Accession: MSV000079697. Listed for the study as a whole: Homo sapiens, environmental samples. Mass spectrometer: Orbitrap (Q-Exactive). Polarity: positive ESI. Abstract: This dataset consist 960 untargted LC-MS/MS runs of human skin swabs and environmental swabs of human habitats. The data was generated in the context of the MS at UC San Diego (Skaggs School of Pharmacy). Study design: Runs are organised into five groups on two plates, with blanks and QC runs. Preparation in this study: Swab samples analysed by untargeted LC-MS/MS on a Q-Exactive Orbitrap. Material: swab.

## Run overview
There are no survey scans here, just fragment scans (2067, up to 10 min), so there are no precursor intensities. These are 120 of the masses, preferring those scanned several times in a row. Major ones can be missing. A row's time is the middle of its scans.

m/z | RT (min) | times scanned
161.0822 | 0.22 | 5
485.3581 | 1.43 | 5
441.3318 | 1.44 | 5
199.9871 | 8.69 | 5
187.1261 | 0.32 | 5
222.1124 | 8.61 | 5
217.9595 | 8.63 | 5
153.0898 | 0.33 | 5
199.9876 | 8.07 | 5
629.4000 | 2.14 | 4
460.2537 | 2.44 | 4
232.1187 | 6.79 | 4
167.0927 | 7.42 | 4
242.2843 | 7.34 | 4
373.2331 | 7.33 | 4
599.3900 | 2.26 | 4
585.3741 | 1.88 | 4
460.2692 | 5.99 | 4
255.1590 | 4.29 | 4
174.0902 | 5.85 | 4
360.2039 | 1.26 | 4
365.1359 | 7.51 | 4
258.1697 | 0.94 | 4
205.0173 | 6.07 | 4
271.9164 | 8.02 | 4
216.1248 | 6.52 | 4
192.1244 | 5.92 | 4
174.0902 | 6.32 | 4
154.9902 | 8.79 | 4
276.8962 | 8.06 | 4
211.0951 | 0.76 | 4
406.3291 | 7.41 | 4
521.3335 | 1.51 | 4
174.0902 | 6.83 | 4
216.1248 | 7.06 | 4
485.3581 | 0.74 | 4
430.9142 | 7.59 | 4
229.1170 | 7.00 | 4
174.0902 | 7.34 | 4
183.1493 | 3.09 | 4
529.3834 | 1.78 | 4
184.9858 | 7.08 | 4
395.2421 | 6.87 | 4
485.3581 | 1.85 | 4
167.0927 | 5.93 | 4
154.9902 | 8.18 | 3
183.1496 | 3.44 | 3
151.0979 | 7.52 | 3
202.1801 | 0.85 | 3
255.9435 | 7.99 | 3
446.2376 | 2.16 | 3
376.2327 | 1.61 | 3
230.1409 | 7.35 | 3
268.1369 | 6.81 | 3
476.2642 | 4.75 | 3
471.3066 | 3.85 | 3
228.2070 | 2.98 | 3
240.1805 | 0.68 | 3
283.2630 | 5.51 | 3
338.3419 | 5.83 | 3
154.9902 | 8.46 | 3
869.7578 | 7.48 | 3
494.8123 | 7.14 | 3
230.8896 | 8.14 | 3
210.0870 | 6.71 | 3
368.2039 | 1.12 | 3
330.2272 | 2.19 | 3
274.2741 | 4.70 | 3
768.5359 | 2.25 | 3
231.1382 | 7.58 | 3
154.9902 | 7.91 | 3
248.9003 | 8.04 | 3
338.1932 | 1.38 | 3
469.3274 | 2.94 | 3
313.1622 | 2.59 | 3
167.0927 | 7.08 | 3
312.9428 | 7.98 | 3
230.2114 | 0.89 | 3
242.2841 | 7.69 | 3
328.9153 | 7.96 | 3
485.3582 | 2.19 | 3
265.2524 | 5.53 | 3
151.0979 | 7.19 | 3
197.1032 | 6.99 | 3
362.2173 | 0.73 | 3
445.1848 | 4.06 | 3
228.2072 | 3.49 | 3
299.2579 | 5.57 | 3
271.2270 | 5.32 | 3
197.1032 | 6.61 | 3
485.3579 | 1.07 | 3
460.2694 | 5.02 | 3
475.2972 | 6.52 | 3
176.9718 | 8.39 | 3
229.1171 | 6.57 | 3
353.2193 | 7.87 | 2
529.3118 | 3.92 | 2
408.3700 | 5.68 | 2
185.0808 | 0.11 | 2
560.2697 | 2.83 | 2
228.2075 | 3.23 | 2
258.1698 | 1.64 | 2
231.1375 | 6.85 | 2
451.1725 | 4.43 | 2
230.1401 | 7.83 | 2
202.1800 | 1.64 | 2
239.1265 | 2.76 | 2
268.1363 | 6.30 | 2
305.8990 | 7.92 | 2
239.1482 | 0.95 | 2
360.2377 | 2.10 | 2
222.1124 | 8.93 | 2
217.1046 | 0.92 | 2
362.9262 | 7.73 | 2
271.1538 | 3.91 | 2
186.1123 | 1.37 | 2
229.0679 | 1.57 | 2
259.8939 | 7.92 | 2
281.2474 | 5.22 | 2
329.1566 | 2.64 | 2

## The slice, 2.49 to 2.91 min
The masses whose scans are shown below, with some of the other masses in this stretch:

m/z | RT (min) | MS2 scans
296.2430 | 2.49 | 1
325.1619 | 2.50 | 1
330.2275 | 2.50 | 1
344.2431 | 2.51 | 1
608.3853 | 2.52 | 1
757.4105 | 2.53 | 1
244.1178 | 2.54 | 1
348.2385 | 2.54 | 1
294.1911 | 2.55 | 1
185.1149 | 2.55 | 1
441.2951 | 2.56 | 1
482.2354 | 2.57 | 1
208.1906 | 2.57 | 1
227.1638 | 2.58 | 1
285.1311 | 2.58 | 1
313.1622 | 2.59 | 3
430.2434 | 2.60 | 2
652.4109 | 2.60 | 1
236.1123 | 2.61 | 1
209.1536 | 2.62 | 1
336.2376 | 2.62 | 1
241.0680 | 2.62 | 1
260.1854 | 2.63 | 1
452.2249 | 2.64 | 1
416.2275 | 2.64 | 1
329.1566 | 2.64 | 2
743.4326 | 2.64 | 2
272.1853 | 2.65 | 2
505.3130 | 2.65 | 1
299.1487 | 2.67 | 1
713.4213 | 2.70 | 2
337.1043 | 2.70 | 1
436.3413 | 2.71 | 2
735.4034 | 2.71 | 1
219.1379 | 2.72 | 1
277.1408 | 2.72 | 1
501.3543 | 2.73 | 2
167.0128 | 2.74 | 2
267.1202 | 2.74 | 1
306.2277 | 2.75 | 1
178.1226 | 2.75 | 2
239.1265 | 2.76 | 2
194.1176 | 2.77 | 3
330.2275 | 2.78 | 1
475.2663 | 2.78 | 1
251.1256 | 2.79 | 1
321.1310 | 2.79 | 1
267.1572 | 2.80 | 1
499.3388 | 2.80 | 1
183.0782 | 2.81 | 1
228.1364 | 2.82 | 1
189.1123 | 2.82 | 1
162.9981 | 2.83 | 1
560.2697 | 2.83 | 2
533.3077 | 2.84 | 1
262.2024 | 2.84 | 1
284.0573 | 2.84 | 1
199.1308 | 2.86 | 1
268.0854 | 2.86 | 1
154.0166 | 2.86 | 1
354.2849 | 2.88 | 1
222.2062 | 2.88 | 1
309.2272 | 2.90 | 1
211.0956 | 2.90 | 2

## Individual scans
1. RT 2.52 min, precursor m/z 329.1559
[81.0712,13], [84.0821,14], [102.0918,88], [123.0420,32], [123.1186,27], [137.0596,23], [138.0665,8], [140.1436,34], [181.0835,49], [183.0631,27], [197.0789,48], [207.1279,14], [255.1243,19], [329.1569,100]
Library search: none. Formula: undetermined. By mass alone: 138.0665 C6H8N3O+, 102.0918 C5H12NO+.

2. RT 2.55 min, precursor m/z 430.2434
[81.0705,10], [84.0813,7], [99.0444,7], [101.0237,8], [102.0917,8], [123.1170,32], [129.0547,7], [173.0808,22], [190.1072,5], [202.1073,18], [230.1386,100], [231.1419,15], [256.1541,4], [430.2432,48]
Ion C21H36NO8+, likely [M+H]+ of C21H35NO8; structure open.
Fragment ions:
  430.2432 precursor
  256.1541 C13H22NO4+
  230.1386 C11H20NO4+
  202.1073 C9H16NO4+
  190.1072 C8H16NO4+
  173.0808 C8H13O4+
  129.0547 C6H9O3+
  102.0917 C5H12NO+
  101.0237 C4H5O3+
  99.0444 C5H7O2+
  84.0813 C5H10N+
  81.0705 C6H9+
Candidates for C21H35NO8 [M+H]+, with the chance of each:
  CCOC(=O)CCC(=O)OCCN1C(C)(C)CC(OC(=O)CCC(=O)O)CC1(C)C (in silico) 0.20
  other 0.80

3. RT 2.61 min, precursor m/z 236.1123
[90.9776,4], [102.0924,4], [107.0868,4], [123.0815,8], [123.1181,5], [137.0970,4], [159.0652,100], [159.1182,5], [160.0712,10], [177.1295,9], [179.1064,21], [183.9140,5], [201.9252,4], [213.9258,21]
Likely triacetin, CC(=O)OCC(COC(C)=O)OC(C)=O (C9H14O6, [M+NH4]+).
Fragment ions:
  159.0652 C7H11O4+ loss of C2H7NO2
  123.0815 C8H11O+
Candidates for C9H14O6 [M+NH4]+, with the chance of each:
  triacetin, CC(=O)OCC(COC(C)=O)OC(C)=O 0.71
  1,1-diacetyloxypropan-2-yl acetate, CC(=O)OC(C)C(OC(C)=O)OC(C)=O 0.10
  other 0.19

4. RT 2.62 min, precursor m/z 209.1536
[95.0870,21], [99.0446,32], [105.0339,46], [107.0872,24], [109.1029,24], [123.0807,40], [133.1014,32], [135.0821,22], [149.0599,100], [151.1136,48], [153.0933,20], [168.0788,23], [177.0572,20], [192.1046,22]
Composition C13H21O2+; not identified further. Much of the strong signal is not assigned to this ion.

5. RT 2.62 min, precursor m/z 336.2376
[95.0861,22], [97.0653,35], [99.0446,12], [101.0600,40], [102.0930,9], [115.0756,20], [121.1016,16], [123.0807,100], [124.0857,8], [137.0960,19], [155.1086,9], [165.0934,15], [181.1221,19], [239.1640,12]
Ion C16H34NO6+, likely [M+NH4]+ of C16H30O6; structure open.
Fragment ions:
  239.1640 C14H23O3+
  181.1221 C11H17O2+
  137.0960 C9H13O+
  123.0807 C8H11O+
  121.1016 C9H13+
  115.0756 C6H11O2+
  101.0600 C5H9O2+
  99.0446 C5H7O2+
  97.0653 C6H9O+
  95.0861 C7H11+

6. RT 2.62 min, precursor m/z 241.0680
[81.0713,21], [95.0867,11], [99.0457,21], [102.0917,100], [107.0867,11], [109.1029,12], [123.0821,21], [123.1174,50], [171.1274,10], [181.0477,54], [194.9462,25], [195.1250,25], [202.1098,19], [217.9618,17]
Comes out with scan 3, and the two masses fit one molecule, C9H14O6, as [M+NH4]+ there and [M+Na]+ here. So this ion is probably C9H14NaO6+.

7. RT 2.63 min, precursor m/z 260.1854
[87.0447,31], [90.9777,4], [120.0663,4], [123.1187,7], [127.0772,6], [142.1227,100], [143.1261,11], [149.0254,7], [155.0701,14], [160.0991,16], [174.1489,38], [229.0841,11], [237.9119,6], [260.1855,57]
Ion formula probably C13H26NO4+.
Fragment ions:
  260.1855 precursor
  174.1489 C9H20NO2+ loss of C4H6O2
  142.1227 C8H16NO+
  87.0447 C4H7O2+

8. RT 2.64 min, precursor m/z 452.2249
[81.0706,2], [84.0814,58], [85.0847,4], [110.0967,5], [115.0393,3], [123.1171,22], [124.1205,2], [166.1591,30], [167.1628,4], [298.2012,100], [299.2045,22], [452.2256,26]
Elutes with scan 2, and the two masses fit one molecule, C21H35NO8, as [M+H]+ there and [M+Na]+ here. [M+Na]+ of C21H35NO8; best candidate, uncertain: COC(=O)CCC(=O)OCCN1C(C)(C)CC(OC(=O)CCC(=O)OC)CC1(C)C.
Fragment ions:
  452.2256 precursor
  166.1591 C11H20N+
  110.0967 C7H12N+
  84.0814 C5H10N+
Candidates for C21H35NO8 [M+Na]+, with the chance of each:
  COC(=O)CCC(=O)OCCN1C(C)(C)CC(OC(=O)CCC(=O)OC)CC1(C)C 0.52
  other 0.48

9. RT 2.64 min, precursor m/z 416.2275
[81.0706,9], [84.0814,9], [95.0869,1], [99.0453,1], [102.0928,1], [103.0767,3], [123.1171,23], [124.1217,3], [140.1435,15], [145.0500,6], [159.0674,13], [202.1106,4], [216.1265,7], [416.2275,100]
Ion C20H34NO8+, likely [M+H]+ of C20H33NO8; structure open.
Fragment ions:
  416.2275 precursor
  159.0674 C10H9NO+•
  145.0500 C6H9O4+
  140.1435 C9H18N+
  84.0814 C5H10N+
  81.0706 C6H9+
Candidates for C20H33NO8 [M+H]+, with the chance of each:
  COC(=O)CCC(=O)OCCN1C(C)(C)CC(OC(=O)CCC(=O)O)CC1(C)C (in silico) 0.18
  other 0.82

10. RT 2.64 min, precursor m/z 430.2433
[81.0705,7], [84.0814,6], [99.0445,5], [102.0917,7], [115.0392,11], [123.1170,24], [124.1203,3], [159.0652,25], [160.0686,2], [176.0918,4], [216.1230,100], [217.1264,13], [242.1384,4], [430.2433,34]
Elutes with scan 8, and together they fit one molecule, C21H35NO8, as [M+Na]+ there and [M+H]+ here. Likely COC(=O)CCC(=O)OCCN1C(C)(C)CC(OC(=O)CCC(=O)OC)CC1(C)C (C21H35NO8, [M+H]+). Likely class: Carboxylic acids and derivatives.
Fragment ions:
  430.2433 precursor
  216.1230 C10H18NO4+
  176.0918 C7H14NO4+
  159.0652 C7H11O4+
  115.0392 C5H7O3+
  102.0917 C5H12NO+
  99.0445 C5H7O2+
  84.0814 C5H10N+ tetrahydropyridinium (piperidine type)
  81.0705 C6H9+
Candidates for C21H35NO8 [M+H]+, with the chance of each:
  COC(=O)CCC(=O)OCCN1C(C)(C)CC(OC(=O)CCC(=O)OC)CC1(C)C 0.78
  other 0.22

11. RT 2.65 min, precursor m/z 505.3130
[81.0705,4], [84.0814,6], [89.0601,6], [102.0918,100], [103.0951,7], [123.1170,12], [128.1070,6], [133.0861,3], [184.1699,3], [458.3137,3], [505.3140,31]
Ion formula probably C22H47O12+. What was isolated is the M+2 isotope of that ion.

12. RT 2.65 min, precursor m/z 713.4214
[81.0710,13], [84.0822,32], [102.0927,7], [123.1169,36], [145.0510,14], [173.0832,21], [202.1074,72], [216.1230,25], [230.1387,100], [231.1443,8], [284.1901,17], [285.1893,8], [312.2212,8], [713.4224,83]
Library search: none. Formula: undetermined. By mass alone: 81.0710 C6H9+.

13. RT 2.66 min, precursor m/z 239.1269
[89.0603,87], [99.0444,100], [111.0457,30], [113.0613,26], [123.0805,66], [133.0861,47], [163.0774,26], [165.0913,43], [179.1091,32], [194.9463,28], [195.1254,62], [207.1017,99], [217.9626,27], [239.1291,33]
Ion formula probably C13H19O4+. This ion alone may not settle the call.
Fragment ions:
  239.1291 precursor
  207.1017 C12H15O3+ loss of CH4O
  165.0913 C10H13O2+ loss of C3H6O2
  133.0861 C6H13O3+
  123.0805 C8H11O+
  99.0444 C5H7O2+
  89.0603 C4H9O2+

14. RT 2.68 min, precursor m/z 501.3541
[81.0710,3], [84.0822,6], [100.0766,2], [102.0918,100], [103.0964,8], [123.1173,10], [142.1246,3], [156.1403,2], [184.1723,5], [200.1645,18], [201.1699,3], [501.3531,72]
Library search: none. Tentative formulas, best first: C26H49N2O7+ 0.21. By mass alone: 102.0918 C5H12NO+.

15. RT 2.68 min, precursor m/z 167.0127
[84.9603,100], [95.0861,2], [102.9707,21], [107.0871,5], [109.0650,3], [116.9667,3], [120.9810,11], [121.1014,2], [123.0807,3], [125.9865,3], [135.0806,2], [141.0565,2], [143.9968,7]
Reads as inorganic or metal-containing ion.

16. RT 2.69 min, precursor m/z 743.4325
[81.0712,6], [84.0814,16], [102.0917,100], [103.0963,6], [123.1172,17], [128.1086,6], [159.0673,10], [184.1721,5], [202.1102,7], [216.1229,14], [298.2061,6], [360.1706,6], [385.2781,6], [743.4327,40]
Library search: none. Formula: undetermined. By mass alone: 102.0917 C5H12NO+, 84.0814 C5H10N+.

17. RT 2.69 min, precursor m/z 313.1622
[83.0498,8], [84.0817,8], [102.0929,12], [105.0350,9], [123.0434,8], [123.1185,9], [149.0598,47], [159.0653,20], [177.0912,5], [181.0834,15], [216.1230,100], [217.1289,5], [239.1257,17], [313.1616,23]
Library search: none. Formula: undetermined. By mass alone: 84.0817 C5H10N+, 83.0498 C5H7O+.

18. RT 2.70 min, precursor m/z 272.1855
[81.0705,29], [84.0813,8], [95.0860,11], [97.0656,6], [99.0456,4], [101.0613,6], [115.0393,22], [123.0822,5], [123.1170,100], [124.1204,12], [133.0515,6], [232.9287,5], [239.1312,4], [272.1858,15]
Composition C14H26NO4+; not identified further. A better scan would help confirm this.
Fragment ions:
  272.1858 precursor
  115.0393 C5H7O3+
  97.0656 C6H9O+
  95.0860 C7H11+
  84.0813 C5H10N+
  81.0705 C6H9+

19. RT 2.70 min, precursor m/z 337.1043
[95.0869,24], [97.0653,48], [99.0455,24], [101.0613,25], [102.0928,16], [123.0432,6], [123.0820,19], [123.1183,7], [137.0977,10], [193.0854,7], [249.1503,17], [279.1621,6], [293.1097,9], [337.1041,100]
Ion formula probably C15H22KO6+. This ion alone may not settle the call.

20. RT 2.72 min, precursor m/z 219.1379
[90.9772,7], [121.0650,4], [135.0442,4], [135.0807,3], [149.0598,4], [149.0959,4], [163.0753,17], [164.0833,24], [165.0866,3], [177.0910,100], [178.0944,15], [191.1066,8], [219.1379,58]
Ion C14H19O2+, likely [M+H]+ of C14H18O2; structure open.
Fragment ions:
  219.1379 precursor
  191.1066 C12H15O2+ loss of C2H4
  177.0910 C11H13O2+ loss of C3H6
  164.0833 C10H12O2+•
  163.0753 C10H11O2+ loss of C4H8
  121.0650 C8H9O+ loss of C6H10O
Candidates for C14H18O2 [M+H]+, with the chance of each:
  2,2,7,7-tetramethyl-3,6-dihydrofuro[3,2-g][1]benzofuran, CC1(C)Cc2ccc3c(c2O1)OC(C)(C)C3 0.20
  2,2-dimethyl-7-(2-methylprop-2-enoxy)-3H-1-benzofuran, C=C(C)COc1cccc2c1OC(C)(C)C2 0.16
  3,8-dimethyl-2,3,4,7,8,9-hexahydropyrano[2,3-g]chromene, CC1COc2cc3c(cc2C1)OCC(C)C3 0.06
  other 0.58

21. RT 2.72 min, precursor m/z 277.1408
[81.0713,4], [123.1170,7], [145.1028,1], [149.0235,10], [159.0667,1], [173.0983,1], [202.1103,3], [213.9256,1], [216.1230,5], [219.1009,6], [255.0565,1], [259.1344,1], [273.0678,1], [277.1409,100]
Ion formula probably C14H22NaO4+. This ion alone may not settle the call.

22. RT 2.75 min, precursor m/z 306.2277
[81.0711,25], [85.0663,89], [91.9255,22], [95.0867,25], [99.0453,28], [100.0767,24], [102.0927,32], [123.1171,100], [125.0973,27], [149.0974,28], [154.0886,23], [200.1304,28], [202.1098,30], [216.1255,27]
Ion formula probably C15H32NO5+. This ion alone may not settle the call.

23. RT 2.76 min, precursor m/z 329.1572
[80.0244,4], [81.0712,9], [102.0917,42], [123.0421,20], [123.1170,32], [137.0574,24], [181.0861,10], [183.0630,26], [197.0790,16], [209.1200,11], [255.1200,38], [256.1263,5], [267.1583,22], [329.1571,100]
Ion C14H26NaO7+, likely [M+Na]+ of C14H26O7; structure open. A better scan would help confirm this.
Fragment ions:
  329.1571 precursor
  267.1583 C13H24NaO4+ loss of CH2O3
  255.1200 C11H20NaO5+ loss of C3H6O2
  197.0790 C8H14NaO4+
  183.0630 C7H12NaO4+
  137.0574 C6H10NaO2+
  123.0421 C5H8NaO2+

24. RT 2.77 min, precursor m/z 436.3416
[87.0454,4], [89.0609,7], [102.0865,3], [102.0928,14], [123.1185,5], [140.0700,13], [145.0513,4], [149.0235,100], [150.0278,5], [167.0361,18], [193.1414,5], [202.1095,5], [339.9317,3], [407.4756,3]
Ion formula probably C26H46NO4+. Likely class: Benzene and substituted derivatives.
Fragment ions:
  149.0235 C8H5O3+
  140.0700 C7H10NO2+

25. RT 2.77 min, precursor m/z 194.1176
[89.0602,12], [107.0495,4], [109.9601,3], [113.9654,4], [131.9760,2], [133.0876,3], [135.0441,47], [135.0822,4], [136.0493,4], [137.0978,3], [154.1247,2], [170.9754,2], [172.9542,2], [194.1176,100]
Composition C11H16NO2+; not identified further.
Fragment ions:
  194.1176 precursor
  135.0441 C8H7O2+ loss of C3H9N
  107.0495 C7H7O+ loss of C4H9NO

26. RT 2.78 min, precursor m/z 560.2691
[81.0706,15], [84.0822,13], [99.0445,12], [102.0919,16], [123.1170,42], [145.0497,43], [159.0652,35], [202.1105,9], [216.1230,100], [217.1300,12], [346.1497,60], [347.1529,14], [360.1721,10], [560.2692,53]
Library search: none. Formula: undetermined. By mass alone: 102.0919 C5H12NO+, 99.0445 C5H7O2+, 81.0706 C6H9+.

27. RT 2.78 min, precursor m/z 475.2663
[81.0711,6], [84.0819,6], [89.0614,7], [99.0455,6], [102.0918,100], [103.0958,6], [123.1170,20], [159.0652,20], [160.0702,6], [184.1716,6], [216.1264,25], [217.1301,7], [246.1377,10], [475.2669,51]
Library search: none. Formula: undetermined. By mass alone: 102.0918 C5H12NO+.

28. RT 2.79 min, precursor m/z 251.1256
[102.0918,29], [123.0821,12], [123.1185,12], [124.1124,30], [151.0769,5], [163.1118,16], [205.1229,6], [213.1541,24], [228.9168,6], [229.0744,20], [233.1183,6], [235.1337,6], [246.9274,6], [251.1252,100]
Ion formula probably C12H20NaO4+. The call may need more than this one scan. Much of the strong signal is not assigned to this ion.

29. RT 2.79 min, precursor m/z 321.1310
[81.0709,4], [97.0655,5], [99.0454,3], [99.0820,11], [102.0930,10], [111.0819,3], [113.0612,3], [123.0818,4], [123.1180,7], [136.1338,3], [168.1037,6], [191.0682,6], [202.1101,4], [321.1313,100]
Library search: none. Formula: undetermined. By mass alone: 97.0655 C6H9O+, 81.0709 C6H9+.

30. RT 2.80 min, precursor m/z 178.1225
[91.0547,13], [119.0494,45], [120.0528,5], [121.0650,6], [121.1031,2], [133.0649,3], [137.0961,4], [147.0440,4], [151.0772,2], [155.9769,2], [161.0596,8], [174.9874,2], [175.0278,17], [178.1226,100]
Composition C11H16NO+; not identified further.
Fragment ions:
  178.1226 precursor
  137.0961 C9H13O+ loss of C2H3N
  133.0649 C9H9O+ loss of C2H7N
  121.0650 C8H9O+ loss of C3H7N
  119.0494 C8H7O+ loss of C3H9N
  91.0547 C7H7+ loss of C4H9NO

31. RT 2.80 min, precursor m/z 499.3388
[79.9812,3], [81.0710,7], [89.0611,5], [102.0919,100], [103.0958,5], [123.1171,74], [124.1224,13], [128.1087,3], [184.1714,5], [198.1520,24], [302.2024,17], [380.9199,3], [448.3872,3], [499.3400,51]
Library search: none. Formula: undetermined. By mass alone: 102.0919 C5H12NO+.

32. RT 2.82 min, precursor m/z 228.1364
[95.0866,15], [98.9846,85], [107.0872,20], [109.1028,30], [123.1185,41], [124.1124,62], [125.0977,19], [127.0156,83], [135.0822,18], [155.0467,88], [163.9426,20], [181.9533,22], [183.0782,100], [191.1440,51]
Ion formula probably C8H23NO4P+. This ion alone may not settle the call.
Fragment ions:
  183.0782 C6H16O4P+ loss of C2H7N
  155.0467 C4H12O4P+ loss of C4H11N
  127.0156 C2H8O4P+
  98.9846 H4O4P+
  95.0866 C7H11+

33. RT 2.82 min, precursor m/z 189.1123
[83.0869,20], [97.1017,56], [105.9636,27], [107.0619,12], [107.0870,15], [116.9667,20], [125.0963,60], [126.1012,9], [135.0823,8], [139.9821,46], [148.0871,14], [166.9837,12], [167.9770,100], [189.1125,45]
Ion formula probably C9H17O4+. Much of the strong signal is not assigned to this ion.

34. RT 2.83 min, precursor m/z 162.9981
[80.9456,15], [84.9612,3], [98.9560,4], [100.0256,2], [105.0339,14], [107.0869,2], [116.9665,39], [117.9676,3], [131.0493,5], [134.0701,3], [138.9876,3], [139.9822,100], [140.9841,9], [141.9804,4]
Reads as inorganic or metal-containing ion.

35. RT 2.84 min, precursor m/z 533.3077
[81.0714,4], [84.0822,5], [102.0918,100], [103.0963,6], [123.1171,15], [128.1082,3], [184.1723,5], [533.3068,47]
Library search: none. Formula: undetermined. By mass alone: 102.0918 C5H12NO+.

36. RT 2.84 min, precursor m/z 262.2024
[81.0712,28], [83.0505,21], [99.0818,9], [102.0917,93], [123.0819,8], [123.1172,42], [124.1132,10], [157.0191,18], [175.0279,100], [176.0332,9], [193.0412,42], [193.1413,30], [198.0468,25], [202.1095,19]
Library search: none. Formula: undetermined. By mass alone: 102.0917 C5H12NO+.

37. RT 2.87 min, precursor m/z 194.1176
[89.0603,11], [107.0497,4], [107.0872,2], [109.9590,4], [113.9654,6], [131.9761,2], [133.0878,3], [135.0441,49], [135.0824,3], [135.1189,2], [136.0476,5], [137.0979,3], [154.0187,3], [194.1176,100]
Composition C11H16NO2+; not identified further.
Fragment ions:
  194.1176 precursor
  135.0441 C8H7O2+ loss of C3H9N
  107.0497 C7H7O+ loss of C4H9NO

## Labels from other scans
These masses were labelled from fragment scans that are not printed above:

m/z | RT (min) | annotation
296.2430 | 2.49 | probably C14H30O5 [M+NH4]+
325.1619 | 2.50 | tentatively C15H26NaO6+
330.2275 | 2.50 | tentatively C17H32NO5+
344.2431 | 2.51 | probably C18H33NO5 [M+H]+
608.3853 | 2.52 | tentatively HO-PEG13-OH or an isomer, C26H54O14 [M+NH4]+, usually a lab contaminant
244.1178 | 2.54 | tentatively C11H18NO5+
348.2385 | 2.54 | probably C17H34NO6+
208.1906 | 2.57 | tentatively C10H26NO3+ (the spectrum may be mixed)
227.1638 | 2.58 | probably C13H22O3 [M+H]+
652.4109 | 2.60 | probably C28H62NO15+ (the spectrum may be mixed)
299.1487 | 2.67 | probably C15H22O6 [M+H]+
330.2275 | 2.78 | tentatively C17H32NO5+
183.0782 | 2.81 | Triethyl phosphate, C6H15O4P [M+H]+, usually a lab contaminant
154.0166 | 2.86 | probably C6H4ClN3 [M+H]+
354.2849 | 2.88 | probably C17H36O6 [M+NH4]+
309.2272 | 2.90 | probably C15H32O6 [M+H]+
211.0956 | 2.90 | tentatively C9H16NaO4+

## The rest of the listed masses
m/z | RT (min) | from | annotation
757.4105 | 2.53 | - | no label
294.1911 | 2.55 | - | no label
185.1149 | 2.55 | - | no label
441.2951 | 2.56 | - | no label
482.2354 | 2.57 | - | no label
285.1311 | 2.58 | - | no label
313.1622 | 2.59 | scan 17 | no label
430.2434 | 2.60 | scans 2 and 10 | likely COC(=O)CCC(=O)OCCN1C(C)(C)CC(OC(=O)CCC(=O)OC)CC1(C)C, C21H35NO8 [M+H]+, usually a lab contaminant
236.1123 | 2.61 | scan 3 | likely triacetin, C9H14O6 [M+NH4]+
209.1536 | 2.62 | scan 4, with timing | probably [M+H-H2O]+ of the molecule that gives 227.1638 (C13H22O3)
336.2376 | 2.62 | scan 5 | probably C16H30O6 [M+NH4]+
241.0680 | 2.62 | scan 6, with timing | probably [M+Na]+ of the molecule that gives 236.1123 (likely triacetin)
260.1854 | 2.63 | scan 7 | tentatively C13H26NO4+
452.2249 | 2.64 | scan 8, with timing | probably [M+Na]+ of the molecule that gives 430.2434 (C21H35NO8), usually a lab contaminant
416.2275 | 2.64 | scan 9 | probably C20H33NO8 [M+H]+
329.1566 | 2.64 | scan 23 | probably C14H26O7 [M+Na]+
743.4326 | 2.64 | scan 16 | no label
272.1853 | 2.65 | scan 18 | probably C14H26NO4+
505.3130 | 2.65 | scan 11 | perhaps an isotope peak of C22H47O12+
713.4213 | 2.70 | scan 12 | no label
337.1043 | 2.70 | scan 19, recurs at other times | tentatively C15H22KO6+ (perhaps background, or a peak's tail)
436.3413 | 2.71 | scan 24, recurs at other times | tentatively C26H46NO4+ (perhaps background, or a peak's tail)
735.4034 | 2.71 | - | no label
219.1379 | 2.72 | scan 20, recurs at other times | probably C14H18O2 [M+H]+ (perhaps background, or a peak's tail)
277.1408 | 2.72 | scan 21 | tentatively C14H22NaO4+
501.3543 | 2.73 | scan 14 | no label
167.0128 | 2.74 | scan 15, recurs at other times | probably an inorganic or metal-containing ion (perhaps background, or a peak's tail)
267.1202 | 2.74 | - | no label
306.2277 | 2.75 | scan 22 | tentatively C15H32NO5+
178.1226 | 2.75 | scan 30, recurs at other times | C11H16NO+ (perhaps background, or a peak's tail)
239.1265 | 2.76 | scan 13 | tentatively C13H19O4+
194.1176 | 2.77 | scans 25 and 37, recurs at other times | C11H16NO2+ (perhaps background, or a peak's tail)
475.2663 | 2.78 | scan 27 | no label
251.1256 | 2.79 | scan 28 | tentatively C12H20NaO4+ (the spectrum may be mixed)
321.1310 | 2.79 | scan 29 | no label
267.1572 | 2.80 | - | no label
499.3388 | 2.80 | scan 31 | no label
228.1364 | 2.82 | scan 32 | tentatively C8H23NO4P+
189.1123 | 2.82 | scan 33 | tentatively C9H17O4+ (the spectrum may be mixed)
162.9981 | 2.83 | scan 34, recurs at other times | probably an inorganic or metal-containing ion (perhaps background, or a peak's tail)
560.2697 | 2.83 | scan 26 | no label
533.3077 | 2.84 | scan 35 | no label
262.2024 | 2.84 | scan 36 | no label
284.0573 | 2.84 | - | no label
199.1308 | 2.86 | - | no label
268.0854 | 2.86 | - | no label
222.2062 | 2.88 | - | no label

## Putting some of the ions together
- At 2.58 min, 2 masses probably come from one molecule, C13H22O3: 227.1638 [M+H]+ and 209.1536 [M+H-H2O]+.
- At 2.60 min, 2 masses probably come from one molecule, likely COC(=O)CCC(=O)OCCN1C(C)(C)CC(OC(=O)CCC(=O)OC)CC1(C)C (C21H35NO8), usually a lab contaminant: 430.2434 [M+H]+ and 452.2249 [M+Na]+.
- At 2.61 min, 2 masses probably come from one molecule, likely triacetin (C9H14O6): 236.1123 [M+NH4]+ and 241.0680 [M+Na]+.